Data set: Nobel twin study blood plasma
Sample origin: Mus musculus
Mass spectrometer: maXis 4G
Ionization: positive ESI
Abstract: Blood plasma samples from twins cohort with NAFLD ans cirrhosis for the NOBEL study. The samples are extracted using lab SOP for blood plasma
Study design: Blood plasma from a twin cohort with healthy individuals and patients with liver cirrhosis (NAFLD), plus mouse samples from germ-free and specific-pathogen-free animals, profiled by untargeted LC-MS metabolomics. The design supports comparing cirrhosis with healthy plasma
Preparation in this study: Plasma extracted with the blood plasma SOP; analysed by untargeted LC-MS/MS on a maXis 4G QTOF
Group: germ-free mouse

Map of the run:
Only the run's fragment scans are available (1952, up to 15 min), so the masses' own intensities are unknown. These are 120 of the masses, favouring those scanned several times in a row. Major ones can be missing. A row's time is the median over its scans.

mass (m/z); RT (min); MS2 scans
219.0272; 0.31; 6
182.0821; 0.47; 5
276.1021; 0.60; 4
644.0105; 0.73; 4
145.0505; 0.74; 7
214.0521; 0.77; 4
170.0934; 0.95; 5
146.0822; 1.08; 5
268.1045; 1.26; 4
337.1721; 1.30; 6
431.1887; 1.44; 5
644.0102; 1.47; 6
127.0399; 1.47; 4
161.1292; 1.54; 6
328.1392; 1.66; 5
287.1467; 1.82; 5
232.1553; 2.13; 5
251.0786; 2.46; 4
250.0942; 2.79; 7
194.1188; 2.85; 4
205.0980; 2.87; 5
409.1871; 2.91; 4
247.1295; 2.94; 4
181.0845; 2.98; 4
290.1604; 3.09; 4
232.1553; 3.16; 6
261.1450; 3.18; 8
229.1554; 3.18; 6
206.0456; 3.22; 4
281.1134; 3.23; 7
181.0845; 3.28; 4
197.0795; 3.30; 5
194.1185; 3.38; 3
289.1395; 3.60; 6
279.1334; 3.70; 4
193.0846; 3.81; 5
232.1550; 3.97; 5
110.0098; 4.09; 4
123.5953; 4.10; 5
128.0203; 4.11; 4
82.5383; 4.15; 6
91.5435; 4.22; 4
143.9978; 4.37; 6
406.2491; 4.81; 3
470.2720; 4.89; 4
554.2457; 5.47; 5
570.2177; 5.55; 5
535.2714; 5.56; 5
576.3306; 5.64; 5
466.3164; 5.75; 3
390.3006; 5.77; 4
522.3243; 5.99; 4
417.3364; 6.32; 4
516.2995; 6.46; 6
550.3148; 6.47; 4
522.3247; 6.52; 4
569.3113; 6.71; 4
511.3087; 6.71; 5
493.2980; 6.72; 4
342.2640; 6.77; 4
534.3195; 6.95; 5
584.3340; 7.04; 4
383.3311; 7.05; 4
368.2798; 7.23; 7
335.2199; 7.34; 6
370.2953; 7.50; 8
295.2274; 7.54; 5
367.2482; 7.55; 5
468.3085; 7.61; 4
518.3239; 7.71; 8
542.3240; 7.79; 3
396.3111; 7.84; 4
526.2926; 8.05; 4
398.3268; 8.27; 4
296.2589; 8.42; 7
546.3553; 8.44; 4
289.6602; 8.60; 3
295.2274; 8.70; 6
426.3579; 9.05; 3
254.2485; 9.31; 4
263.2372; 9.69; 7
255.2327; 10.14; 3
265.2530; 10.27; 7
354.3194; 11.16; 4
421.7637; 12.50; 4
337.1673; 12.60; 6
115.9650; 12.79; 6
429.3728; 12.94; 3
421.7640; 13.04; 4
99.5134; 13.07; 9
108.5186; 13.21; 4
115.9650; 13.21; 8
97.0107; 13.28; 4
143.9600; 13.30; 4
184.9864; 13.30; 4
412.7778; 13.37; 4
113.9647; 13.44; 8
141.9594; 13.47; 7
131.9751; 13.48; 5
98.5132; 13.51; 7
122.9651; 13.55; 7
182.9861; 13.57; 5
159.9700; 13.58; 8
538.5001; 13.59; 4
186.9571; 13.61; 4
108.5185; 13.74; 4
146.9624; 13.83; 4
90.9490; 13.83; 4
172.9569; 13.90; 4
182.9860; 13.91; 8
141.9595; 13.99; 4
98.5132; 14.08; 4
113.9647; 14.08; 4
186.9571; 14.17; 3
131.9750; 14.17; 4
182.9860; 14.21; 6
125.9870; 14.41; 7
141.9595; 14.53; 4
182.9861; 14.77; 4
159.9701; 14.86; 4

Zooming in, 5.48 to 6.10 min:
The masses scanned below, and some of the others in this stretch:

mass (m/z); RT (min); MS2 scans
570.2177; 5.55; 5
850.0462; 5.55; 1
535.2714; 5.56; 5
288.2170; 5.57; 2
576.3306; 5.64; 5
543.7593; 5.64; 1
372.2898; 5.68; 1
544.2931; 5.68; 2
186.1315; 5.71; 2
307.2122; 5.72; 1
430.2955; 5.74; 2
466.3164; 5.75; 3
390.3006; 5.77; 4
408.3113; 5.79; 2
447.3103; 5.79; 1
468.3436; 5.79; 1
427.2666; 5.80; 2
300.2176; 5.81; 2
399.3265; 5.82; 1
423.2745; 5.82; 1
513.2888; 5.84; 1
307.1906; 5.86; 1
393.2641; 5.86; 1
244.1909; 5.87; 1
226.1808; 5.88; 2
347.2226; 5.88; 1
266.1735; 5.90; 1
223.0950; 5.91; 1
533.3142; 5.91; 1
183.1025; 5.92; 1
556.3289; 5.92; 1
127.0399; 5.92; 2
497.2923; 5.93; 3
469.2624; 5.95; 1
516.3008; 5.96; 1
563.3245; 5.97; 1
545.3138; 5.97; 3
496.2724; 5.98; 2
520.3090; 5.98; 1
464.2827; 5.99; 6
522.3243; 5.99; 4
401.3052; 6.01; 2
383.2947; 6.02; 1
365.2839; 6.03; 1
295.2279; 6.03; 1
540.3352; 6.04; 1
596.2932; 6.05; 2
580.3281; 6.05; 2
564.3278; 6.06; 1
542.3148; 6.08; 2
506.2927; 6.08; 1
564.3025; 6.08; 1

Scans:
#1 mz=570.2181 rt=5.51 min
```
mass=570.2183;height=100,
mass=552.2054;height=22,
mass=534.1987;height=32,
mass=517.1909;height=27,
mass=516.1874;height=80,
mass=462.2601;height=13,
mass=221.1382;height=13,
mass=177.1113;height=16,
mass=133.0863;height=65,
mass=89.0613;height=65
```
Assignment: Losses from the precursor: 2 H2O to 534.1987. Formula: undetermined. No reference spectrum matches.

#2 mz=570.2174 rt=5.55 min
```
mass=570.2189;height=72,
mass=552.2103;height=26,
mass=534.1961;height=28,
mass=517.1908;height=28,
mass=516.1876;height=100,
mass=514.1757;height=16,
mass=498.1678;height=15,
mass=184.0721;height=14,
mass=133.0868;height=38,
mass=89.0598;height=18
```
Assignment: Losses from the precursor: H2O to 552.2103, 3 H2O to 516.1876. Low-mass fragments fit 133.0868 C6H13O3+, 89.0598 C4H9O2+. Commonly read as 133.0868 (polyethylene glycol unit), 89.0598 (polyethylene glycol unit), though other structures fit. Formula: undetermined. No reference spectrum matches.

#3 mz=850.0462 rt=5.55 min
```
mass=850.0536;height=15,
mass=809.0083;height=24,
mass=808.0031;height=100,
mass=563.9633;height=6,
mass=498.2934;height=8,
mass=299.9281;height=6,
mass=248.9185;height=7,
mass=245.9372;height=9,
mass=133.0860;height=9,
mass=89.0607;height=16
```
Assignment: Losses from the precursor: C3H6 to 808.0031. Low-mass fragments fit 89.0607 C4H9O2+. Commonly read as 89.0607 (polyethylene glycol unit), though other structures fit. Formula: undetermined. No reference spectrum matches.

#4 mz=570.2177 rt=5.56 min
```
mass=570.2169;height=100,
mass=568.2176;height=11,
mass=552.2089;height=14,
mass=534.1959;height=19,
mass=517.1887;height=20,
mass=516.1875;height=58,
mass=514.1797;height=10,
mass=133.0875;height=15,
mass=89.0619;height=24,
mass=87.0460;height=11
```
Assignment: Losses from the precursor: H2O to 552.2089, 3 H2O to 516.1875. Low-mass fragments fit 133.0875 C6H13O3+. Commonly read as 133.0875 (polyethylene glycol unit), though other structures fit. Formula: undetermined. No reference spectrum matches.

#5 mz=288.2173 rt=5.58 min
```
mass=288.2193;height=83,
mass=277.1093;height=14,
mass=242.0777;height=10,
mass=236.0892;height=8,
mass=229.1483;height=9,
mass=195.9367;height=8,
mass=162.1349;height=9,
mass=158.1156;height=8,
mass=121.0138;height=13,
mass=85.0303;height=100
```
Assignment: The ion is C15H30NO4+. Some main peaks are unassigned, so the spectrum may be mixed.

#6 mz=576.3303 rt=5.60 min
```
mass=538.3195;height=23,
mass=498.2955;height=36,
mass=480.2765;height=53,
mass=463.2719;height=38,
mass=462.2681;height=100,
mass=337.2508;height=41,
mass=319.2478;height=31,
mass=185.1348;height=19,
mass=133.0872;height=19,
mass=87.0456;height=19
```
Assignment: Tentative composition C28H51NO9P+. A better scan would help confirm this.

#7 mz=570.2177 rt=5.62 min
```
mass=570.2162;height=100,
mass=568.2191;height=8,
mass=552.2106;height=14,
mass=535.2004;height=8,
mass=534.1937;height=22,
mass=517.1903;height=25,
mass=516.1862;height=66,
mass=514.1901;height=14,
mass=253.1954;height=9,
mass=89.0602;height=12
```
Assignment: Losses from the precursor: H2O to 552.2106. Low-mass fragments fit 89.0602 C4H9O2+. Commonly read as 89.0602 (polyethylene glycol unit), though other structures fit. Formula: undetermined. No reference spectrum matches.

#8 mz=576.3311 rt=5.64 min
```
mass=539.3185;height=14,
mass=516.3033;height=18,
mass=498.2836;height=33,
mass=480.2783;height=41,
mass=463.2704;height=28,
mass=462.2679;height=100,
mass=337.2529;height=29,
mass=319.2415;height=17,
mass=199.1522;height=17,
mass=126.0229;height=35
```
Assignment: Tentative composition C28H51NO9P+. A better scan would help confirm this.

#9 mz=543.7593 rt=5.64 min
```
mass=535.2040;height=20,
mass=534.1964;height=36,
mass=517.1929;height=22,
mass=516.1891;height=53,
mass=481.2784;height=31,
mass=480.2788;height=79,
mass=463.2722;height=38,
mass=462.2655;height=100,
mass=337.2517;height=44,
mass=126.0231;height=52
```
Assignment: Formula: undetermined. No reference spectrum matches.

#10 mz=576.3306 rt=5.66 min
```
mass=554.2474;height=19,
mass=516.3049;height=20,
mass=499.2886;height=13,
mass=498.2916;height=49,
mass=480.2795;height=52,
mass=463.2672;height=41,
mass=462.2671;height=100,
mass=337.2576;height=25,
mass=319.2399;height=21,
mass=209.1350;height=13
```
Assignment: The ion is C28H51NO9P+. A better scan would help confirm this.

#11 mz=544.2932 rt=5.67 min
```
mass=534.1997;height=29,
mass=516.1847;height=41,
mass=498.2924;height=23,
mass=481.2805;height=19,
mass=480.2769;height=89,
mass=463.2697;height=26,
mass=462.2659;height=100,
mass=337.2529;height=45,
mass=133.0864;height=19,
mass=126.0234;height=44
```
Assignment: Tentative composition C27H46NO8S+.
Fragment ions:
  126.0234 = C2H8NO3S+
  498.2924 = C26H44NO6S+ loss of CH2O2
Ranked candidates for C27H45NO8S [M+H]+:
  CC(CCC(=O)NCCS(=O)(=O)O)C1CCC2C3C(O)CC4CC(OC=O)CCC4(C)C3CC(O)C12C (in silico) 0.07
  CC(CCC(=O)NCCS(=O)(=O)O)C1CCC2C3C(OC=O)CC4CC(O)CCC4(C)C3CC(O)C12C (in silico) 0.04
  other 0.89

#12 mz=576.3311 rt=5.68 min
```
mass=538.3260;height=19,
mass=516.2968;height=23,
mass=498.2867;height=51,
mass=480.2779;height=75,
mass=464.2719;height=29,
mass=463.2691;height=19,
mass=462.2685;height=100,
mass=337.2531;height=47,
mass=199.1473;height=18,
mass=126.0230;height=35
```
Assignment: The ion is C28H51NO9P+. A better scan would help confirm this.

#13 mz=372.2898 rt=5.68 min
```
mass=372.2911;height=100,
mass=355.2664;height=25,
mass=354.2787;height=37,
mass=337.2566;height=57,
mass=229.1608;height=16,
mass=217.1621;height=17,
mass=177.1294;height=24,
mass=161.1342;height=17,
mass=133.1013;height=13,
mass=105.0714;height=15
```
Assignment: The ion is C24H38NO2+.

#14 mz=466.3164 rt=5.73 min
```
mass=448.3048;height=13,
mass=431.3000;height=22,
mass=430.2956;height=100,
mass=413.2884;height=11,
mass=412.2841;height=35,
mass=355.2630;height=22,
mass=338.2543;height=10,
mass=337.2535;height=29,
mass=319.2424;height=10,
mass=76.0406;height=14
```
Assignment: The ion is C26H44NO6+. A better scan would help confirm this.

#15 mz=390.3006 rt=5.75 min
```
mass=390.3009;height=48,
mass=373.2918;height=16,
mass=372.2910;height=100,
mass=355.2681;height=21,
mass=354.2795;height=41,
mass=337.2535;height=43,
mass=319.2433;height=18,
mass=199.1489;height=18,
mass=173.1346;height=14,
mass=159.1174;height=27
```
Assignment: C24H40NO3+; most likely C24H39NO3 as [M+H]+. No structure assigned. Likely class: Steroids and steroid derivatives.
Fragment ions:
  159.1174 = C12H15+
  173.1346 = C13H17+
  199.1489 = C15H19+
  319.2433 = C24H31+
  337.2535 = C24H33O+ loss of 2 H2O + NH3
  372.2910 = C24H38NO2+ loss of H2O
  390.3009 = C24H40NO3+ (precursor)
Ranked candidates for C24H39NO3 [M+H]+:
  CC(CCC(N)=O)C1CCC2C3C(=O)CC4CC(O)CCC4(C)C3CCC12C 0.13
  CC(CCC(N)=O)C1CCC2C3CC(=O)C4CC(O)CCC4(C)C3CCC12C (in silico) 0.11
  other 0.76

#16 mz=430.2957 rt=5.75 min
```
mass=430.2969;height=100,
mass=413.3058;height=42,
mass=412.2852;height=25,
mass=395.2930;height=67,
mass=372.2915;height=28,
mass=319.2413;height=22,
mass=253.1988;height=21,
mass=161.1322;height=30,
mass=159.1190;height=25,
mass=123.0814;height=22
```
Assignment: Tentative composition C26H40NO4+. Possibly formed in the source.

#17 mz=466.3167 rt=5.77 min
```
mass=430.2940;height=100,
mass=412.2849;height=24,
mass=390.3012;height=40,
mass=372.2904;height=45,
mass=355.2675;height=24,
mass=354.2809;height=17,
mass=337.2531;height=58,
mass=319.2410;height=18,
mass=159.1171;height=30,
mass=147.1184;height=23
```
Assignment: The ion is C26H44NO6+. Likely class: Steroids and steroid derivatives.
Fragment ions:
  147.1184 = C11H15+
  159.1171 = C12H15+
  337.2531 = C24H33O+
  354.2809 = C24H36NO+
  355.2675 = C24H35O2+
  372.2904 = C24H38NO2+ loss of C2H6O4
  390.3012 = C24H40NO3+ loss of C2H4O3
  412.2849 = C23H40O6+•

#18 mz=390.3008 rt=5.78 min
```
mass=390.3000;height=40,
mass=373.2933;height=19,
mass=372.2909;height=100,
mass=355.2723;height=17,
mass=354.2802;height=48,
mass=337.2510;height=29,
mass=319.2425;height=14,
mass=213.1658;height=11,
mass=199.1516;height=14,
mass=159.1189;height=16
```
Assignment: The ion is C24H40NO3+. A better scan would help confirm this.
Fragment ions:
  213.1658 = C16H21+
  319.2425 = C24H31+
  354.2802 = C24H36NO+ loss of 2 H2O
  372.2909 = C24H38NO2+ loss of H2O
  390.3000 = C24H40NO3+ (precursor)
Ranked candidates for C24H39NO3 [M+H]+:
  CC(CCC(N)=O)C1CCC2C3C(=O)CC4CC(O)CCC4(C)C3CCC12C 0.13
  other 0.87

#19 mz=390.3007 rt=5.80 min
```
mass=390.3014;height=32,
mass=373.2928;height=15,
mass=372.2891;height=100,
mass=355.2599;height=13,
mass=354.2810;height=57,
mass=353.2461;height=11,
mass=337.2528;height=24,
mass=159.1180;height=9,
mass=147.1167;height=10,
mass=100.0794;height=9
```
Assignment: The ion is C24H40NO3+.

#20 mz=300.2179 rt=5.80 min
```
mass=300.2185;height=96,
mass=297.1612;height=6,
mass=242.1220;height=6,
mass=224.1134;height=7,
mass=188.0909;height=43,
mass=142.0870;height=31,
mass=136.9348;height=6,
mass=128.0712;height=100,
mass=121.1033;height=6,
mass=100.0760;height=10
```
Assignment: Tentative composition C16H30NO4+. A better scan would help confirm this.
Fragment ions:
  100.0760 = C5H10NO+
  128.0712 = C6H10NO2+
  142.0870 = C7H12NO2+
  300.2185 = C16H30NO4+ (precursor)

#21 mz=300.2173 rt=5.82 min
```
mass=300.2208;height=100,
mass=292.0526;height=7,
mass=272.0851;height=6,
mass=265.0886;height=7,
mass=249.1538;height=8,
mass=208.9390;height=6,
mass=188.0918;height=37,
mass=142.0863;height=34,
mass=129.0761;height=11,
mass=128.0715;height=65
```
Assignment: Tentative composition C16H30NO4+.
Fragment ions:
  128.0715 = C6H10NO2+
  142.0863 = C7H12NO2+
  300.2208 = C16H30NO4+ (precursor)

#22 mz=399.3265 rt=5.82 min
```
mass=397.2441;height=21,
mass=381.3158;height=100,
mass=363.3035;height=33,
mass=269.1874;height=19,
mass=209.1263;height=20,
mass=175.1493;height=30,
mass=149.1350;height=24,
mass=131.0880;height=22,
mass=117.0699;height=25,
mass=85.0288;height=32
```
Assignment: The ion is C27H43O2+.

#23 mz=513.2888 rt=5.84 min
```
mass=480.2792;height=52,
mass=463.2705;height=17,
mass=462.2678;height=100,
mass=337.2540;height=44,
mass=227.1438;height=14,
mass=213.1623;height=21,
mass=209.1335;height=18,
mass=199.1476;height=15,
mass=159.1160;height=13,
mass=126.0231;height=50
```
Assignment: Tentative composition C27H45O7S+. Another ion of the same compound would help confirm this.
Fragment ions:
  209.1335 = C16H17+
  227.1438 = C16H19O+
  337.2540 = C24H33O+

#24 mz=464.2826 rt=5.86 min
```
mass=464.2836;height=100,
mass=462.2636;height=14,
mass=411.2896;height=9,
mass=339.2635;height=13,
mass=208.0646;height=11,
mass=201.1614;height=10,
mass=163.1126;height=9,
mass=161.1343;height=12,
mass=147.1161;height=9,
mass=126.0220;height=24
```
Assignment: The ion is C26H42NO4S+.

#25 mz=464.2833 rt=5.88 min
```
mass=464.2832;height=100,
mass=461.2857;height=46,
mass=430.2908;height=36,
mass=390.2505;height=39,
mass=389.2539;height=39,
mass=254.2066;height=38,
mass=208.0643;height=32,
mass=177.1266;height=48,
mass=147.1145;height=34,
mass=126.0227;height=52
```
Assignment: The ion is C26H42NO4S+. A better scan would help confirm this.

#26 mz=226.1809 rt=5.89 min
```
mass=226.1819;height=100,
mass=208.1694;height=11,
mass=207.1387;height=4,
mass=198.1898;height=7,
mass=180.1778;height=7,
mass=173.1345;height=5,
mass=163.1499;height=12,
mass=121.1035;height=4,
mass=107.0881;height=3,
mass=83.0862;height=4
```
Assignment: The ion is C13H24NO2+.

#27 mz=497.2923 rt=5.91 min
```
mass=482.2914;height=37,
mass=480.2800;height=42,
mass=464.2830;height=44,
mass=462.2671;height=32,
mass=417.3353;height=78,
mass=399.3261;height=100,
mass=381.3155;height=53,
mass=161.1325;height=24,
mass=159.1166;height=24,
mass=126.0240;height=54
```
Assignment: Tentative composition C27H45O6S+. A better scan would help confirm this.

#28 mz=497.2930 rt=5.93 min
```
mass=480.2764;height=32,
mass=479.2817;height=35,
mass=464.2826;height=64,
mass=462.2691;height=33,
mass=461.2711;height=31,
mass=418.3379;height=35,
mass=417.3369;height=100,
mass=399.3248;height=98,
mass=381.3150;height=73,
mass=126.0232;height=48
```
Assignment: Tentative composition C27H45O6S+. A better scan would help confirm this.

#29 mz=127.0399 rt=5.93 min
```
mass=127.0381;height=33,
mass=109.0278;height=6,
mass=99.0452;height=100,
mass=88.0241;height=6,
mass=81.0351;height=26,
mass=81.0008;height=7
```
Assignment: Losses from the precursor: CO to 99.0452, CH2O2 to 81.0351. Low-mass fragments fit 99.0452 C5H7O2+. Formula: undetermined. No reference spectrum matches.

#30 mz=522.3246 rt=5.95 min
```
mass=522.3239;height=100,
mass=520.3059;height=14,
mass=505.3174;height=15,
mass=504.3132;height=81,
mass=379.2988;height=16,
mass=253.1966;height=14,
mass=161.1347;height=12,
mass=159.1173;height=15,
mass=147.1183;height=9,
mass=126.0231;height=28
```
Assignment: Low-mass fragments fit 159.1173 C12H15+, 147.1183 C11H15+. Formula: undetermined. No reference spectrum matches.

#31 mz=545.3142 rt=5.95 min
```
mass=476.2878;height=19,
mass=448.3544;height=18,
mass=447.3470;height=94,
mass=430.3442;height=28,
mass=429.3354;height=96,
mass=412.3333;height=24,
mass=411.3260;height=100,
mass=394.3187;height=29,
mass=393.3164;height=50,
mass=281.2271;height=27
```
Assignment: The ion is C28H49O8S+.

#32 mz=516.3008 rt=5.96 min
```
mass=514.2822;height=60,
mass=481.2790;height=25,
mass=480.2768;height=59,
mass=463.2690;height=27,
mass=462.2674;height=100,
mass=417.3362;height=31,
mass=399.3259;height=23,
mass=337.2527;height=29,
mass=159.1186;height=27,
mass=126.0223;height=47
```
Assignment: The ion is C26H46NO7S+.

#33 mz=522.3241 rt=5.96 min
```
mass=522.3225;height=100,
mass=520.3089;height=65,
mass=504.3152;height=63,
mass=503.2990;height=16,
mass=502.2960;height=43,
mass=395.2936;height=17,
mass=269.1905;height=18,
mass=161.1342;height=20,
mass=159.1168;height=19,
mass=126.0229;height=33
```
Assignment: Losses from the precursor: H2O to 504.3152. Low-mass fragments fit 161.1342 C12H17+. Formula: undetermined. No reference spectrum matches.

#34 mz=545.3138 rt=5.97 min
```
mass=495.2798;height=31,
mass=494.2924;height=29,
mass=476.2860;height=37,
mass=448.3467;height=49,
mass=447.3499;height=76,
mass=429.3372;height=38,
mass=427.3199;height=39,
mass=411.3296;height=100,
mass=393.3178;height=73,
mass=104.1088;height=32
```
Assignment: The ion is C28H49O8S+. A better scan would help confirm this.

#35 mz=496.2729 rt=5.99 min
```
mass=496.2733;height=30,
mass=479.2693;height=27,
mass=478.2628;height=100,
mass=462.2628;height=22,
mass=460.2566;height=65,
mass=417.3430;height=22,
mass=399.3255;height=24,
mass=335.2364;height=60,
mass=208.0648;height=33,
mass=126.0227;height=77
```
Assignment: C26H42NO6S+; most likely C26H41NO6S as [M+H]+. No structure assigned.

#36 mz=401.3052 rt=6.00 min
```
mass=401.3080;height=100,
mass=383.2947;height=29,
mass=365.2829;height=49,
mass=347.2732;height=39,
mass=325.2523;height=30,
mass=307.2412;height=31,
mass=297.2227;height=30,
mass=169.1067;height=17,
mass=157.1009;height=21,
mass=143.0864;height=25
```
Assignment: Tentative composition C26H41O3+.

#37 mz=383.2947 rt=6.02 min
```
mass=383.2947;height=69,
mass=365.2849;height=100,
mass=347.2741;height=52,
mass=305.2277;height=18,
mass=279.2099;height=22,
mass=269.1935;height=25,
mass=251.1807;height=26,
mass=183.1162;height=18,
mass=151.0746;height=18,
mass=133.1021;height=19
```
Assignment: The ion is C26H39O2+.

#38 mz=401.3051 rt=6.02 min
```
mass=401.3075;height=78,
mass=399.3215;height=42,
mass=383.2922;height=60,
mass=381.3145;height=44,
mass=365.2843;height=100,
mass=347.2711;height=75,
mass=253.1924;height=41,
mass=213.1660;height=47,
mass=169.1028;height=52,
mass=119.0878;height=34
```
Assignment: C26H41O3+; most likely C26H40O3 as [M+H]+. No structure assigned. Some main peaks are unassigned, so the spectrum may be mixed.

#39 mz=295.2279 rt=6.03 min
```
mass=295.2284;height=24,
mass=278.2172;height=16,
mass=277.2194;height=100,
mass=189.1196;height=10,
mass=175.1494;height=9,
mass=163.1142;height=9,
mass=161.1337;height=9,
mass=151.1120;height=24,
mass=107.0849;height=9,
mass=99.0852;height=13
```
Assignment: C18H31O3+; most likely C18H30O3 as [M+H]+. No structure assigned.
Fragment ions:
  151.1120 = C10H15O+
  161.1337 = C12H17+
  175.1494 = C13H19+
  277.2194 = C18H29O2+ loss of H2O
  295.2284 = C18H31O3+ (precursor)

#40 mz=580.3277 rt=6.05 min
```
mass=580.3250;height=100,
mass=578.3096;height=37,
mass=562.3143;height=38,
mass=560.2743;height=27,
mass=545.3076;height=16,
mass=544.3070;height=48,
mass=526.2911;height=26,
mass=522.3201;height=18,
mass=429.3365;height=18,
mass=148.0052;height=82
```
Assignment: Formula: undetermined. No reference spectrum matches.

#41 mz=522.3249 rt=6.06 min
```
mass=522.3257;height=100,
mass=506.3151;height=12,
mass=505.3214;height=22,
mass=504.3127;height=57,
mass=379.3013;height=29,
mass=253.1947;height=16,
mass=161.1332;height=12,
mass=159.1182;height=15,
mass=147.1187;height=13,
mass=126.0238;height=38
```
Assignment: Tentative composition C29H48NO5S+. A better scan would help confirm this.

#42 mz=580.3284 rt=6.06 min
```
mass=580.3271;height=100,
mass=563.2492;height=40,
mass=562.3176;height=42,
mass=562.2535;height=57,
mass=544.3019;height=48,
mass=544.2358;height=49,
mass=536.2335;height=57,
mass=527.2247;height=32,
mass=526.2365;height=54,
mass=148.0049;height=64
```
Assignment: Tentative composition C29H51NNaO7S+.

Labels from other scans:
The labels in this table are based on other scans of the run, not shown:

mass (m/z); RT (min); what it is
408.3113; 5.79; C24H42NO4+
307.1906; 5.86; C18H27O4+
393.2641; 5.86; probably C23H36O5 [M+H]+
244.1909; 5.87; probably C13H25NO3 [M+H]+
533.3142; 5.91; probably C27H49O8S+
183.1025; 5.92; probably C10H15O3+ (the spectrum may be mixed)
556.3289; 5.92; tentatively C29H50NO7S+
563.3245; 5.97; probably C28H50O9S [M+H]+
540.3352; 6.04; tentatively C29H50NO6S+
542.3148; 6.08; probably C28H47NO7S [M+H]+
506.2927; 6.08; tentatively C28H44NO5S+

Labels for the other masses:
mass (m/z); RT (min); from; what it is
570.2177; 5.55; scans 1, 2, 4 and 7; unknown
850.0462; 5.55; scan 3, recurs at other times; unknown (perhaps background, or a peak's tail)
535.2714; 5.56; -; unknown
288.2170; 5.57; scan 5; probably C15H30NO4+ (the spectrum may be mixed)
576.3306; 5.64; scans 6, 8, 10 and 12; tentatively C28H51NO9P+
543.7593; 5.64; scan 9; unknown
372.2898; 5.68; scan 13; probably C24H38NO2+
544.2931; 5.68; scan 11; tentatively C27H46NO8S+
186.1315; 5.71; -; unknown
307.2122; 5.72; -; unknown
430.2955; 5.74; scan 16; tentatively C26H40NO4+
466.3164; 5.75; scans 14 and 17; probably C26H44NO6+
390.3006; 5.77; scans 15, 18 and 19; probably C24H39NO3 [M+H]+
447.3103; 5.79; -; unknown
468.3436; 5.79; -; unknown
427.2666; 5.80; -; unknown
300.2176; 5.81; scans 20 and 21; tentatively C16H30NO4+
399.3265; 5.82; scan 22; probably C27H43O2+
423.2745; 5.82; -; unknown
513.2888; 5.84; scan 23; tentatively C27H45O7S+
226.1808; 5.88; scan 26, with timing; probably [M+H-H2O]+ of the molecule that gives 244.1909 (C13H25NO3)
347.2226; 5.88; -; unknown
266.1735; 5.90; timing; probably [M+Na]+ of the molecule that gives 244.1909 (C13H25NO3)
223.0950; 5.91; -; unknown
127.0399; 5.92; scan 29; unknown
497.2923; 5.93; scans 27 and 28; tentatively C27H45O6S+
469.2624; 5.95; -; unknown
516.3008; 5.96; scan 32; probably C26H46NO7S+
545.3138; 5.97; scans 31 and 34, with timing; probably [M+H-H2O]+ of the molecule that gives 563.3245 (C28H50O9S)
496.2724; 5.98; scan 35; probably C26H41NO6S [M+H]+
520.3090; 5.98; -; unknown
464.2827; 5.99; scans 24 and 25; probably C26H42NO4S+
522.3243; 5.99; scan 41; tentatively C29H48NO5S+
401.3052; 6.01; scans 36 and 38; probably C26H40O3 [M+H]+ (the spectrum may be mixed)
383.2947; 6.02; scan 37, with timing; probably [M+H-H2O]+ of the molecule that gives 401.3052 (C26H40O3)
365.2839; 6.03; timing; probably [M+H-2H2O]+ of the molecule that gives 401.3052 (C26H40O3)
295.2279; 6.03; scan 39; probably C18H30O3 [M+H]+
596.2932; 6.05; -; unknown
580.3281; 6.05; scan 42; tentatively C29H51NNaO7S+
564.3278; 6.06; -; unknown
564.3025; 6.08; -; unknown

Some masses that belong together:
- At 5.87 min, 3 masses probably come from one molecule, C13H25NO3: 244.1909 [M+H]+, 266.1735 [M+Na]+ and 226.1808 [M+H-H2O]+.
- At 5.97 min, 2 masses probably come from one molecule, C28H50O9S: 563.3245 [M+H]+ and 545.3138 [M+H-H2O]+.
- At 6.01 min, 3 masses probably come from one molecule, C26H40O3: 401.3052 [M+H]+, 383.2947 [M+H-H2O]+ and 365.2839 [M+H-2H2O]+.